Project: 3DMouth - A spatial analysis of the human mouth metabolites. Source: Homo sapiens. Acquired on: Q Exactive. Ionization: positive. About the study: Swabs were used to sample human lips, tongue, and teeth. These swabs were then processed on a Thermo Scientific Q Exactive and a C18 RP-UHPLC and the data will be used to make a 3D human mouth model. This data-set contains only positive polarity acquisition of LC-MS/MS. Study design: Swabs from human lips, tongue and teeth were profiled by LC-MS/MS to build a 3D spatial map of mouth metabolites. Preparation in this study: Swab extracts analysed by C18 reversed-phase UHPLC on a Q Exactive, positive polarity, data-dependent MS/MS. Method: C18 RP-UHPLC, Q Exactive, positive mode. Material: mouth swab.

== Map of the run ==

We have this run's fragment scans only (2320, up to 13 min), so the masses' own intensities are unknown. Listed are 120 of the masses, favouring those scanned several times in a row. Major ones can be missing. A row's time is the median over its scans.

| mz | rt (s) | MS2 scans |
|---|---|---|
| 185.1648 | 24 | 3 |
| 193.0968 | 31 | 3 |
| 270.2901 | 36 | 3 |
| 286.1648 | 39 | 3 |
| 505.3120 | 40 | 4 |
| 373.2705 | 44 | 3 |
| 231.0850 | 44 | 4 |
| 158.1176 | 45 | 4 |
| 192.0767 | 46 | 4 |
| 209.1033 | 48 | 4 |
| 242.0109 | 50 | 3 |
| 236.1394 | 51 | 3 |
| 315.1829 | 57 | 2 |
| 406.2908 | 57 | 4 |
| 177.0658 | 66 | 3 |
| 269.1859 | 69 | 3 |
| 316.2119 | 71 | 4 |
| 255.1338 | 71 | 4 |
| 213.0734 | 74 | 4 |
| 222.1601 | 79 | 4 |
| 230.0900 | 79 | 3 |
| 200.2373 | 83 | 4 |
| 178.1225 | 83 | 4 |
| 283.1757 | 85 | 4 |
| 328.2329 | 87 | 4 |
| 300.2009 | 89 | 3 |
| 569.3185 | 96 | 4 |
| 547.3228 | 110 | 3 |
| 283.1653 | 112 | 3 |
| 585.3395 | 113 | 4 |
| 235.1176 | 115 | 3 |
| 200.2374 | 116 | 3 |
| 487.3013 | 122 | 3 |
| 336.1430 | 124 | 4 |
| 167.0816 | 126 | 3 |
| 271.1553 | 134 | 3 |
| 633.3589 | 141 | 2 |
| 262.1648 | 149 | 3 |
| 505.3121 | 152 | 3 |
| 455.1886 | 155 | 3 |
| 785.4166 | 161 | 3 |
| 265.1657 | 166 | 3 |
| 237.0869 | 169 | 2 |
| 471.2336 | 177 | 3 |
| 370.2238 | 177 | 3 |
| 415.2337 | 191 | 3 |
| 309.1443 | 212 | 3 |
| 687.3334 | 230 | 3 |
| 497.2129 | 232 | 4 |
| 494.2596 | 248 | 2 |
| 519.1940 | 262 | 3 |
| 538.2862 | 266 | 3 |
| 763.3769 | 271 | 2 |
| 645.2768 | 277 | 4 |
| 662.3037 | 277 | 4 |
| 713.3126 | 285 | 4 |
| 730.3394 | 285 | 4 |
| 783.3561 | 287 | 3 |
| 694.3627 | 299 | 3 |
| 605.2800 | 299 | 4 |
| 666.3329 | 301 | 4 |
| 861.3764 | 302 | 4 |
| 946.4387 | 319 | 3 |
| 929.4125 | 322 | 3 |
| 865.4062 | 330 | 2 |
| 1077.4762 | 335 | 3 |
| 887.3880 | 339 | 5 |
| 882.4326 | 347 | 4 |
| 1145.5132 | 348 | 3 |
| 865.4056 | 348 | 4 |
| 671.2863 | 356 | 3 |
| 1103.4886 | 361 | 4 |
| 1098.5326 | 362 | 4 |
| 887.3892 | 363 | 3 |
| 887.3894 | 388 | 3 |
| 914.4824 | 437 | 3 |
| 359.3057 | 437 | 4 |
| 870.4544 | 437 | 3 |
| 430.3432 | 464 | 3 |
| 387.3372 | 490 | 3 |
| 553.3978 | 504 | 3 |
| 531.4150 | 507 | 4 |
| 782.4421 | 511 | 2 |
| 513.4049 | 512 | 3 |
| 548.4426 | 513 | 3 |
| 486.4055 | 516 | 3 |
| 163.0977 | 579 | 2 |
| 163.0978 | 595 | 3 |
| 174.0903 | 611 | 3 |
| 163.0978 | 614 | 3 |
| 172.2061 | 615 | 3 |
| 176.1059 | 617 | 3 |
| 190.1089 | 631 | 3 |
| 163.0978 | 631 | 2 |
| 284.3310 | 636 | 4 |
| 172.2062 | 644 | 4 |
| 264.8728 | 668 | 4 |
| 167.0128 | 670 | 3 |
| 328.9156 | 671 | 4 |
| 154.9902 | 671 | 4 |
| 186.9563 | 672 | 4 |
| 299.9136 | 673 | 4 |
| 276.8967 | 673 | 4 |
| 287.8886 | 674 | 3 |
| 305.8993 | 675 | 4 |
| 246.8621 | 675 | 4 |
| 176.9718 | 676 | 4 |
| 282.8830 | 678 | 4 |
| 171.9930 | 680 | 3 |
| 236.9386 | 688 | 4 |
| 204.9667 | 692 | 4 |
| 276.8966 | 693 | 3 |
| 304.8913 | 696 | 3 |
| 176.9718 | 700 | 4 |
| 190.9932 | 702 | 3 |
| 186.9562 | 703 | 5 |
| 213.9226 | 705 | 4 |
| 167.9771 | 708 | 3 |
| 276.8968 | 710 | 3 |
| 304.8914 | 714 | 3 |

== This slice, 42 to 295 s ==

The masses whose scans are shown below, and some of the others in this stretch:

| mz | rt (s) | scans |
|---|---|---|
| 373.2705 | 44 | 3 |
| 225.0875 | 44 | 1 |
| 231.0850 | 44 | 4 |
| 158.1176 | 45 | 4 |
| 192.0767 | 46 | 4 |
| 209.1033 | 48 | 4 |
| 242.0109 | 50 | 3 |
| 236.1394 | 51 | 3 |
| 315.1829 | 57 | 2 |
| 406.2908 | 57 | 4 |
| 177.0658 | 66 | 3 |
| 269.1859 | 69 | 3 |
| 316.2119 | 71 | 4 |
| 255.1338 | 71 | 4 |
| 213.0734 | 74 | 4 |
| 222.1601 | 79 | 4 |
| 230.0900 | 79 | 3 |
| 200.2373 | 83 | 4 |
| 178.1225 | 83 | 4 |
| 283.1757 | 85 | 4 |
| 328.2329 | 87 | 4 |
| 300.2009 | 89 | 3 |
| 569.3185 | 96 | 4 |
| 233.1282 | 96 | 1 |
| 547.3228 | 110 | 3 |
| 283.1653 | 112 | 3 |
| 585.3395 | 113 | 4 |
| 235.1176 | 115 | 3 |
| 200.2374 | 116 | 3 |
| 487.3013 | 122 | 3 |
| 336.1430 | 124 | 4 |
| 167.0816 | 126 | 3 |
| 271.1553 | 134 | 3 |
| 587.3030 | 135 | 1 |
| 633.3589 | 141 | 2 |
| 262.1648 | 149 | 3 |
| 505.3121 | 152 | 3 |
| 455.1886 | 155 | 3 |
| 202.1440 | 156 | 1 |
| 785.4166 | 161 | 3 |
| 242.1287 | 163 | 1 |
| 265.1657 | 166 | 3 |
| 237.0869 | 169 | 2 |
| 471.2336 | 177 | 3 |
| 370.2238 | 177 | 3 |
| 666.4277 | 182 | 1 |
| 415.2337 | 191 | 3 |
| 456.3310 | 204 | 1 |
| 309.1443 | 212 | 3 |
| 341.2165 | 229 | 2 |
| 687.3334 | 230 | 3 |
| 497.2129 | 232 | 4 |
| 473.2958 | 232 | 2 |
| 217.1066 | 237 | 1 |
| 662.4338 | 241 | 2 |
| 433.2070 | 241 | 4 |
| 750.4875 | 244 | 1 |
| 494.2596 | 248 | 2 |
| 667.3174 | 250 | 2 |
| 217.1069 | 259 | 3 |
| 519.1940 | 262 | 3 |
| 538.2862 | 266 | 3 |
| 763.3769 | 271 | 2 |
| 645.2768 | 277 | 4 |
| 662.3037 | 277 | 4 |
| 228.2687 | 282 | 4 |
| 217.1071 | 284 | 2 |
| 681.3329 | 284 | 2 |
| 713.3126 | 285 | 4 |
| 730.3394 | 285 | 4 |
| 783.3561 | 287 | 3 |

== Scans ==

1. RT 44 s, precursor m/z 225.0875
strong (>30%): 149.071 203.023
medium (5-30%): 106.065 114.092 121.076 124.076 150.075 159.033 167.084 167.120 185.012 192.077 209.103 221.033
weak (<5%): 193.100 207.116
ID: C10H13N2O4+; most likely C10H12N2O4 as [M+H]+. No structure assigned. Likely class: Benzene and substituted derivatives.
Peak formulas, by exact mass:
167.084: C8H11N2O2+ (loss of C2H2O2)
149.071: C8H9N2O+ (loss of C2H4O3)
124.076: C7H10NO+
121.076: C7H9N2+
106.065: C7H8N+

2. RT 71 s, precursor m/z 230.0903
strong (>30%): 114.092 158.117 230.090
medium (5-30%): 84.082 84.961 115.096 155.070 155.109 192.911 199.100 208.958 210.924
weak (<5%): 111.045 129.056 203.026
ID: The ion is C10H13N3NaO2+. Another ion of the same compound would help confirm this.
Peak formulas, by exact mass:
230.090: C10H13N3NaO2+ (precursor)
114.092: C6H12NO+
111.045: C6H7O2+
84.082: C5H10N+

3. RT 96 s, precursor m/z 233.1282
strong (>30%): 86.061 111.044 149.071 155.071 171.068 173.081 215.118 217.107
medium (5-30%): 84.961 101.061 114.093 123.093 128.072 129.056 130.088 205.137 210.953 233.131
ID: Ion formula probably C13H17N2O2+.
Peak formulas, by exact mass:
233.131: C13H17N2O2+ (precursor)
215.118: C13H15N2O+ (loss of H2O)
149.071: C8H9N2O+ (loss of C5H8O)
130.088: C6H12NO2+
128.072: C6H10NO2+
123.093: C7H11N2+
114.093: C6H12NO+
111.044: C6H7O2+
101.061: C5H9O2+
86.061: C4H8NO+

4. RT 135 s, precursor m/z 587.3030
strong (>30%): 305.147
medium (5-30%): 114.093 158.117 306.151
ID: C28H44N4NaO8+; most likely C14H22N2O4 as [2M+Na]+. No structure assigned. Likely class: Benzene and substituted derivatives. Another ion of the same compound would help confirm this.
Peak formulas, by exact mass:
158.117: C8H16NO2+
114.093: C6H12NO+

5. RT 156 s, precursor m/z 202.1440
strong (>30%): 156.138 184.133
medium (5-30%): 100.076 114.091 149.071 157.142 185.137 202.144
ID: C10H20NO3+; most likely C10H19NO3 as [M+H]+. No structure assigned. Likely class: Fatty Acyls.
Chance of each structure for C10H19NO3 [M+H]+:
5-oxo-5-(pentylamino)pentanoic acid, CCCCCNC(=O)CCCC(=O)O (0.07)
5-(3-methylbutylamino)-5-oxopentanoic acid, CC(C)CCNC(=O)CCCC(=O)O (0.04)
something else (0.89)
Peak formulas, by exact mass:
202.144: C10H20NO3+ (precursor)
184.133: C10H18NO2+ (loss of H2O)
156.138: C9H18NO+ (loss of CH2O2)
114.091: C6H12NO+ (loss of C4H8O2)
100.076: C5H10NO+

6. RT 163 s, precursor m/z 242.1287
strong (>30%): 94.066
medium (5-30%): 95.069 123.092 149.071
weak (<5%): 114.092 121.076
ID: C14H16N3O+; most likely C14H15N3O as [M+H]+. No structure assigned. Likely class: Benzene and substituted derivatives.
Chance of each structure for C14H15N3O [M+H]+:
1-(3-amino-4-methylphenyl)-3-phenylurea, Cc1ccc(NC(=O)Nc2ccccc2)cc1N (0.08)
1-(3-amino-2-methylphenyl)-3-phenylurea, Cc1c(N)cccc1NC(=O)Nc1ccccc1 (0.04)
1-(5-amino-2-methylphenyl)-3-phenylurea, Cc1ccc(N)cc1NC(=O)Nc1ccccc1 (0.03)
something else (0.85)
Peak formulas, by exact mass:
149.071: C8H9N2O+ (loss of C6H7N)
123.092: C7H11N2+
121.076: C7H9N2+
114.092: C6H12NO+
94.066: C6H8N+

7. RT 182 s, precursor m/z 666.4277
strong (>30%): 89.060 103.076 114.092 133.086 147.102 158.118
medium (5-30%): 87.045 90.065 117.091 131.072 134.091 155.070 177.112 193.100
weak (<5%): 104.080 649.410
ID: The ion is C29H64NO15+. Likely class: Organooxygen compounds.
Peak formulas, by exact mass:
649.410: C29H61O15+ (loss of NH3)
193.100: C15H13+
177.112: C8H17O4+
158.118: C8H16NO2+
147.102: C7H15O3+
133.086: C6H13O3+
131.072: C6H11O3+
117.091: C6H13O2+
103.076: C5H11O2+
89.060: C4H9O2+
87.045: C4H7O2+

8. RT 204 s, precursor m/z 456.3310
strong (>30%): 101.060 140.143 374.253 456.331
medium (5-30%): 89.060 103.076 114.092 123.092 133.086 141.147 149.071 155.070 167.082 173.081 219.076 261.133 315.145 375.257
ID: By mass alone: 140.143 C9H18N+, 89.060 C4H9O2+.

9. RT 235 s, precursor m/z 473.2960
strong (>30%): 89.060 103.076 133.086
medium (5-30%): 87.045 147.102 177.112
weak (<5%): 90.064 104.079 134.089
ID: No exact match. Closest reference: undecaethylene glycol, OCCOCCOCCOCCOCCOCCOCCOCCOCCOCCOCCO ([M+H]+ 503.3062), shifted by -30.0106 (-CH2O). Ion C21H45O11+, neutral C21H44O11. The formula is firmer than the structure.
Peak formulas, by exact mass:
177.112: C8H17O4+
147.102: C7H15O3+
133.086: C6H13O3+
103.076: C5H11O2+
89.060: C4H9O2+
87.045: C4H7O2+

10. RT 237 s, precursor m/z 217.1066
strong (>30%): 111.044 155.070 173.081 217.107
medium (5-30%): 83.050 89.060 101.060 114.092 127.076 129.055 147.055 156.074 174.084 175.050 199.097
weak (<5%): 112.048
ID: The ion is C10H17O5+.
Peak formulas, by exact mass:
217.107: C10H17O5+ (precursor)
199.097: C10H15O4+ (loss of H2O)
129.055: C6H9O3+ (loss of C4H8O2)
127.076: C7H11O2+ (loss of C3H6O3)
111.044: C6H7O2+
101.060: C5H9O2+
89.060: C4H9O2+
83.050: C5H7O+

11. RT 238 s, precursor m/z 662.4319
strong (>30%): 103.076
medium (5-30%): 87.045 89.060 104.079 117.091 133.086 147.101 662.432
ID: C30H64NO14+; most likely C30H60O14 as [M+NH4]+. No structure assigned. Likely class: Organooxygen compounds.
Peak formulas, by exact mass:
662.432: C30H64NO14+ (precursor)
147.101: C7H15O3+
133.086: C6H13O3+
117.091: C6H13O2+
103.076: C5H11O2+
89.060: C4H9O2+
87.045: C4H7O2+

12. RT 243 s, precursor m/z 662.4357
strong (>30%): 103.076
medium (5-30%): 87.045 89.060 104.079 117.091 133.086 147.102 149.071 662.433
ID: C30H64NO14+; most likely C30H60O14 as [M+NH4]+. No structure assigned. Likely class: Organooxygen compounds.
Peak formulas, by exact mass:
662.433: C30H64NO14+ (precursor)
147.102: C7H15O3+
133.086: C6H13O3+
117.091: C6H13O2+
103.076: C5H11O2+
89.060: C4H9O2+
87.045: C4H7O2+

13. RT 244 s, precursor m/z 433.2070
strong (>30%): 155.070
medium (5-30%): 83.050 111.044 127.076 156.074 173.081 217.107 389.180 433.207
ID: The ion is C20H33O10+. Likely class: Carboxylic acids and derivatives. Possibly formed in the source.
Peak formulas, by exact mass:
433.207: C20H33O10+ (precursor)
389.180: C18H29O9+ (loss of C2H4O)
217.107: C10H17O5+
127.076: C7H11O2+
111.044: C6H7O2+
83.050: C5H7O+

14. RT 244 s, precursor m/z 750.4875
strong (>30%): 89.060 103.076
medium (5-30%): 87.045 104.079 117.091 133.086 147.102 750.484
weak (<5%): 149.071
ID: C34H72NO16+; most likely C34H68O16 as [M+NH4]+. No structure assigned. Likely class: Organooxygen compounds.
Chance of each structure for C34H68O16 [M+NH4]+:
C=CCOCCOCCOCCOCCOCCOCCOCCOCCOCCOCCOCCOCCOCCOCCOCCOC (0.44)
C=C(C)OCCOCCOCCOCCOCCOCCOCCOCCOCCOCCOCCOCCOCCOCCOCCOC (in silico) (0.03)
C=COCCCOCCOCCOCCOCCOCCOCCOCCOCCOCCOCCOCCOCCOCCOCCOC (0.03)
COCCOCCOCCOCCOCCOCCOCCOCCOCCOCCOCCOCCOCCOCCOC1CCCCO1 (in silico) (0.03)
something else (0.47)
Peak formulas, by exact mass:
750.484: C34H72NO16+ (precursor)
147.102: C7H15O3+
133.086: C6H13O3+
117.091: C6H13O2+
103.076: C5H11O2+
89.060: C4H9O2+
87.045: C4H7O2+

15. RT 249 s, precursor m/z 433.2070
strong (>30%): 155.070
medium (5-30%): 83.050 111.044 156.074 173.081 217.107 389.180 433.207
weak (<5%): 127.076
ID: The ion is C20H33O10+. Likely class: Carboxylic acids and derivatives. Possibly formed in the source.
Peak formulas, by exact mass:
433.207: C20H33O10+ (precursor)
389.180: C18H29O9+ (loss of C2H4O)
217.107: C10H17O5+
127.076: C7H11O2+
111.044: C6H7O2+
83.050: C5H7O+

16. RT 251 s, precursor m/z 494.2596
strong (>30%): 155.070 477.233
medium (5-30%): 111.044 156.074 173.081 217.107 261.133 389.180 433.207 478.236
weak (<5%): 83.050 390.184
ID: C22H40NO11+; most likely C22H36O11 as [M+NH4]+. No structure assigned. Likely class: Carboxylic acids and derivatives.
Peak formulas, by exact mass:
477.233: C22H37O11+ (loss of NH3)
433.207: C20H33O10+ (loss of C2H7NO)
389.180: C18H29O9+
261.133: C12H21O6+
217.107: C10H17O5+
111.044: C6H7O2+
83.050: C5H7O+

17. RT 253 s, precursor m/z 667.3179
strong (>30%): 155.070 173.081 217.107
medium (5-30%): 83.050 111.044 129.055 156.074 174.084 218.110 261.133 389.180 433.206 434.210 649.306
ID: C30H51O16+; most likely C30H50O16 as [M+H]+. No structure assigned. Likely class: Carboxylic acids and derivatives.
Peak formulas, by exact mass:
649.306: C30H49O15+ (loss of H2O)
433.206: C20H33O10+
389.180: C18H29O9+
261.133: C12H21O6+
217.107: C10H17O5+
129.055: C6H9O3+
111.044: C6H7O2+
83.050: C5H7O+

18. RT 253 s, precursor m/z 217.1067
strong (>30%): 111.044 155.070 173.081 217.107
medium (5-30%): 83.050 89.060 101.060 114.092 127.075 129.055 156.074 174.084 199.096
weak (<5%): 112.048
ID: The ion is C10H17O5+. Possibly formed in the source.
Peak formulas, by exact mass:
217.107: C10H17O5+ (precursor)
199.096: C10H15O4+ (loss of H2O)
129.055: C6H9O3+ (loss of C4H8O2)
127.075: C7H11O2+ (loss of C3H6O3)
111.044: C6H7O2+
101.060: C5H9O2+
89.060: C4H9O2+
83.050: C5H7O+

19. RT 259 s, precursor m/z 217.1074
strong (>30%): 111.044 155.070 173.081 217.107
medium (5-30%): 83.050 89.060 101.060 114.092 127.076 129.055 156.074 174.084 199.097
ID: The ion is C10H17O5+. Possibly formed in the source.
Peak formulas, by exact mass:
217.107: C10H17O5+ (precursor)
199.097: C10H15O4+ (loss of H2O)
129.055: C6H9O3+ (loss of C4H8O2)
127.076: C7H11O2+ (loss of C3H6O3)
111.044: C6H7O2+
101.060: C5H9O2+
89.060: C4H9O2+
83.050: C5H7O+

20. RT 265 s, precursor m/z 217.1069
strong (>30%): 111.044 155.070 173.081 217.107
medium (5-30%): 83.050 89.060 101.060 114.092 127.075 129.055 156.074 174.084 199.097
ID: The ion is C10H17O5+.
Peak formulas, by exact mass:
217.107: C10H17O5+ (precursor)
199.097: C10H15O4+ (loss of H2O)
129.055: C6H9O3+ (loss of C4H8O2)
127.075: C7H11O2+ (loss of C3H6O3)
111.044: C6H7O2+
101.060: C5H9O2+
89.060: C4H9O2+
83.050: C5H7O+

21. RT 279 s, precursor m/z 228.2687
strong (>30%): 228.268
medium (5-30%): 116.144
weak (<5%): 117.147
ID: The ion is C15H34N+. Likely class: Organonitrogen compounds.
Peak formulas, by exact mass:
228.268: C15H34N+ (precursor)
116.144: C7H18N+

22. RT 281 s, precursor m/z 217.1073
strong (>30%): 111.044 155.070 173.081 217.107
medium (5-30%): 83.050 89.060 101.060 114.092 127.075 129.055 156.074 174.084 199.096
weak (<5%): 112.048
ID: The ion is C10H17O5+.
Peak formulas, by exact mass:
217.107: C10H17O5+ (precursor)
199.096: C10H15O4+ (loss of H2O)
129.055: C6H9O3+ (loss of C4H8O2)
127.075: C7H11O2+ (loss of C3H6O3)
111.044: C6H7O2+
101.060: C5H9O2+
89.060: C4H9O2+
83.050: C5H7O+

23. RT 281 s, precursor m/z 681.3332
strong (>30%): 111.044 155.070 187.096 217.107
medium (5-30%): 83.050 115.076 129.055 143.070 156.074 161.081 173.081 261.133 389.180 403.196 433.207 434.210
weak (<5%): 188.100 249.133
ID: C31H53O16+; most likely C31H52O16 as [M+H]+. No structure assigned. Likely class: Carboxylic acids and derivatives.
Peak formulas, by exact mass:
433.207: C20H33O10+
403.196: C19H31O9+
389.180: C18H29O9+
261.133: C12H21O6+
249.133: C11H21O6+
217.107: C10H17O5+
187.096: C9H15O4+
161.081: C7H13O4+
143.070: C7H11O3+
129.055: C6H9O3+
115.076: C6H11O2+
111.044: C6H7O2+
83.050: C5H7O+

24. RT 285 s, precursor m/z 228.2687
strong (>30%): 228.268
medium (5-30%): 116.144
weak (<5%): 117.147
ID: The ion is C15H34N+. Likely class: Organonitrogen compounds.
Peak formulas, by exact mass:
228.268: C15H34N+ (precursor)
116.144: C7H18N+

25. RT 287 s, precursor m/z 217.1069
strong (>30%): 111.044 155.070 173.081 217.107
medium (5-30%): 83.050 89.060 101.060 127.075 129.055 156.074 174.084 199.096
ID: The ion is C10H17O5+.
Peak formulas, by exact mass:
217.107: C10H17O5+ (precursor)
199.096: C10H15O4+ (loss of H2O)
129.055: C6H9O3+ (loss of C4H8O2)
127.075: C7H11O2+ (loss of C3H6O3)
111.044: C6H7O2+
101.060: C5H9O2+
89.060: C4H9O2+
83.050: C5H7O+

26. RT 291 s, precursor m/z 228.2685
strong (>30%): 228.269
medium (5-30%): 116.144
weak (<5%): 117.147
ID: The ion is C15H34N+. Likely class: Organonitrogen compounds.
Peak formulas, by exact mass:
228.269: C15H34N+ (precursor)
116.144: C7H18N+

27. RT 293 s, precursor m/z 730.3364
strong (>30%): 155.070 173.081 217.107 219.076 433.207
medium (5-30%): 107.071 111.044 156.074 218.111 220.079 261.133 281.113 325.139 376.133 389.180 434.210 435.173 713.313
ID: Mass differences fit NH3 to 713.313. By mass alone: 107.071 C4H11O3+.

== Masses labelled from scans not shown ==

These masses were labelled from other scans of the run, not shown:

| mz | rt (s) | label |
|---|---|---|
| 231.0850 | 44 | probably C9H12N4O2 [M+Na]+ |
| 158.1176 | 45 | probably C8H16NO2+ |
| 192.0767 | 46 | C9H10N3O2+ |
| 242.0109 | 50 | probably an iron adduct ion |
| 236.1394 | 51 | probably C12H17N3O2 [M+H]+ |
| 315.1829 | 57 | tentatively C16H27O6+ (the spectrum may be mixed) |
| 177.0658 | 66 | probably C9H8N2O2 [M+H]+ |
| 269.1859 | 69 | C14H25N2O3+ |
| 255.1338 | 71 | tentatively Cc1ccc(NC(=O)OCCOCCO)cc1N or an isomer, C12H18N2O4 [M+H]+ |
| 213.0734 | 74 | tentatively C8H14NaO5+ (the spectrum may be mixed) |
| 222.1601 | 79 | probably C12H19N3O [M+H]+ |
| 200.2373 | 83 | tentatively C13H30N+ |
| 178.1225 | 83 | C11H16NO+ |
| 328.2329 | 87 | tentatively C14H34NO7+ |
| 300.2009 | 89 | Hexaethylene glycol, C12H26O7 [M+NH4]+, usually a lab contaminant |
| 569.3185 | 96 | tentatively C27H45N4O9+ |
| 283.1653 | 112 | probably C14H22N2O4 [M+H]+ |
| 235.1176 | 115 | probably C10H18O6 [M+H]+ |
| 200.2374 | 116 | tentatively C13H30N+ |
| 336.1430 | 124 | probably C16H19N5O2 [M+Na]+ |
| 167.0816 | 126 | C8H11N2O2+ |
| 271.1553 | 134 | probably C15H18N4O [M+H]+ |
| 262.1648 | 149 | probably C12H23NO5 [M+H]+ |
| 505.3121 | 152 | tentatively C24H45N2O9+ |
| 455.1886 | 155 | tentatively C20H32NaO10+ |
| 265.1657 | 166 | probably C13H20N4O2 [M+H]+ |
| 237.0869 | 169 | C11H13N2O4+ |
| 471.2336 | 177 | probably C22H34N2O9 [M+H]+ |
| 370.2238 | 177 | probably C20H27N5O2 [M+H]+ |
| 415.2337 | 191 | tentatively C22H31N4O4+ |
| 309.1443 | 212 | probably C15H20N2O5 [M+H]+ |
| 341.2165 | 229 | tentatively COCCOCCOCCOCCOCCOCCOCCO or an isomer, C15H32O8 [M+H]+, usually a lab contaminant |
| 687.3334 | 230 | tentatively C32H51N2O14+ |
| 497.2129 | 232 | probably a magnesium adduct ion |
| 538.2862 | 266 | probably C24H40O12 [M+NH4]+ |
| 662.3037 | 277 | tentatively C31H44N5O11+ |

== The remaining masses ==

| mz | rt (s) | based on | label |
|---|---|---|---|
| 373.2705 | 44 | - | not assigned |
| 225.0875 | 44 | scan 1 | probably C10H12N2O4 [M+H]+ |
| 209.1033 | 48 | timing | probably [M+H]+ of the molecule that gives 231.0850 (C9H12N4O2) |
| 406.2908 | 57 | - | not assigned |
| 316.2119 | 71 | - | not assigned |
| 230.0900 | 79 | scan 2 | probably C10H13N3NaO2+ |
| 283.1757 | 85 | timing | probably [M+H]+ of the molecule that gives 300.2009 (Hexaethylene glycol), usually a lab contaminant |
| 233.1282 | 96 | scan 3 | tentatively C13H17N2O2+ |
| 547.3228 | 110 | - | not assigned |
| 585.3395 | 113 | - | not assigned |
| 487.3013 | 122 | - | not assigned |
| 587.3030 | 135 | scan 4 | probably C14H22N2O4 [2M+Na]+ |
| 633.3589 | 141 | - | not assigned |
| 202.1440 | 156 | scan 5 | probably C10H19NO3 [M+H]+ |
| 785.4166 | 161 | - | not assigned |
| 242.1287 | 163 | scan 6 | probably C14H15N3O [M+H]+ |
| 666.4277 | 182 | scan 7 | C29H64NO15+, in a PEG-type series, so probably a contaminant |
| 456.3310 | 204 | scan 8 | not assigned |
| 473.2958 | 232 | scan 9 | probably C21H44O11 [M+H]+, in a PEG-type series, so probably a contaminant |
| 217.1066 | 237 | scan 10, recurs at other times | C10H17O5+ (perhaps background, or a peak's tail) |
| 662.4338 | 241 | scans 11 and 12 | probably C30H60O14 [M+NH4]+, in a PEG-type series, so probably a contaminant |
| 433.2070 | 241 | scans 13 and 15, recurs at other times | C20H33O10+ (perhaps background, or a peak's tail) |
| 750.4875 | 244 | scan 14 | probably C34H68O16 [M+NH4]+, in a PEG-type series, so probably a contaminant |
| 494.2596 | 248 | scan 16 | probably C22H36O11 [M+NH4]+ |
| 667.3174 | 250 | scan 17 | probably C30H50O16 [M+H]+ |
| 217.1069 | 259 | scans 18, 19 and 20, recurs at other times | C10H17O5+ (perhaps background, or a peak's tail) |
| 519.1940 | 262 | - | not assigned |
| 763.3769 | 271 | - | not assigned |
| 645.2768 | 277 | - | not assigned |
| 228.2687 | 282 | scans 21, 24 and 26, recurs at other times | C15H34N+ (perhaps background, or a peak's tail) |
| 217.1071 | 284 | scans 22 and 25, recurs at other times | C10H17O5+ (perhaps background, or a peak's tail) |
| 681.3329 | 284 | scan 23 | probably C31H52O16 [M+H]+ |
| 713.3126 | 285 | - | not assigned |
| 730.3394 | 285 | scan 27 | not assigned |
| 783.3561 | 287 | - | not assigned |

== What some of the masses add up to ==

- At 44 s, 2 masses probably come from one molecule, C9H12N4O2: 231.0850 [M+Na]+ and 209.1033 [M+H]+.
- At 89 s, 2 masses probably come from one molecule, Hexaethylene glycol (C12H26O7), usually a lab contaminant: 300.2009 [M+NH4]+ and 283.1757 [M+H]+.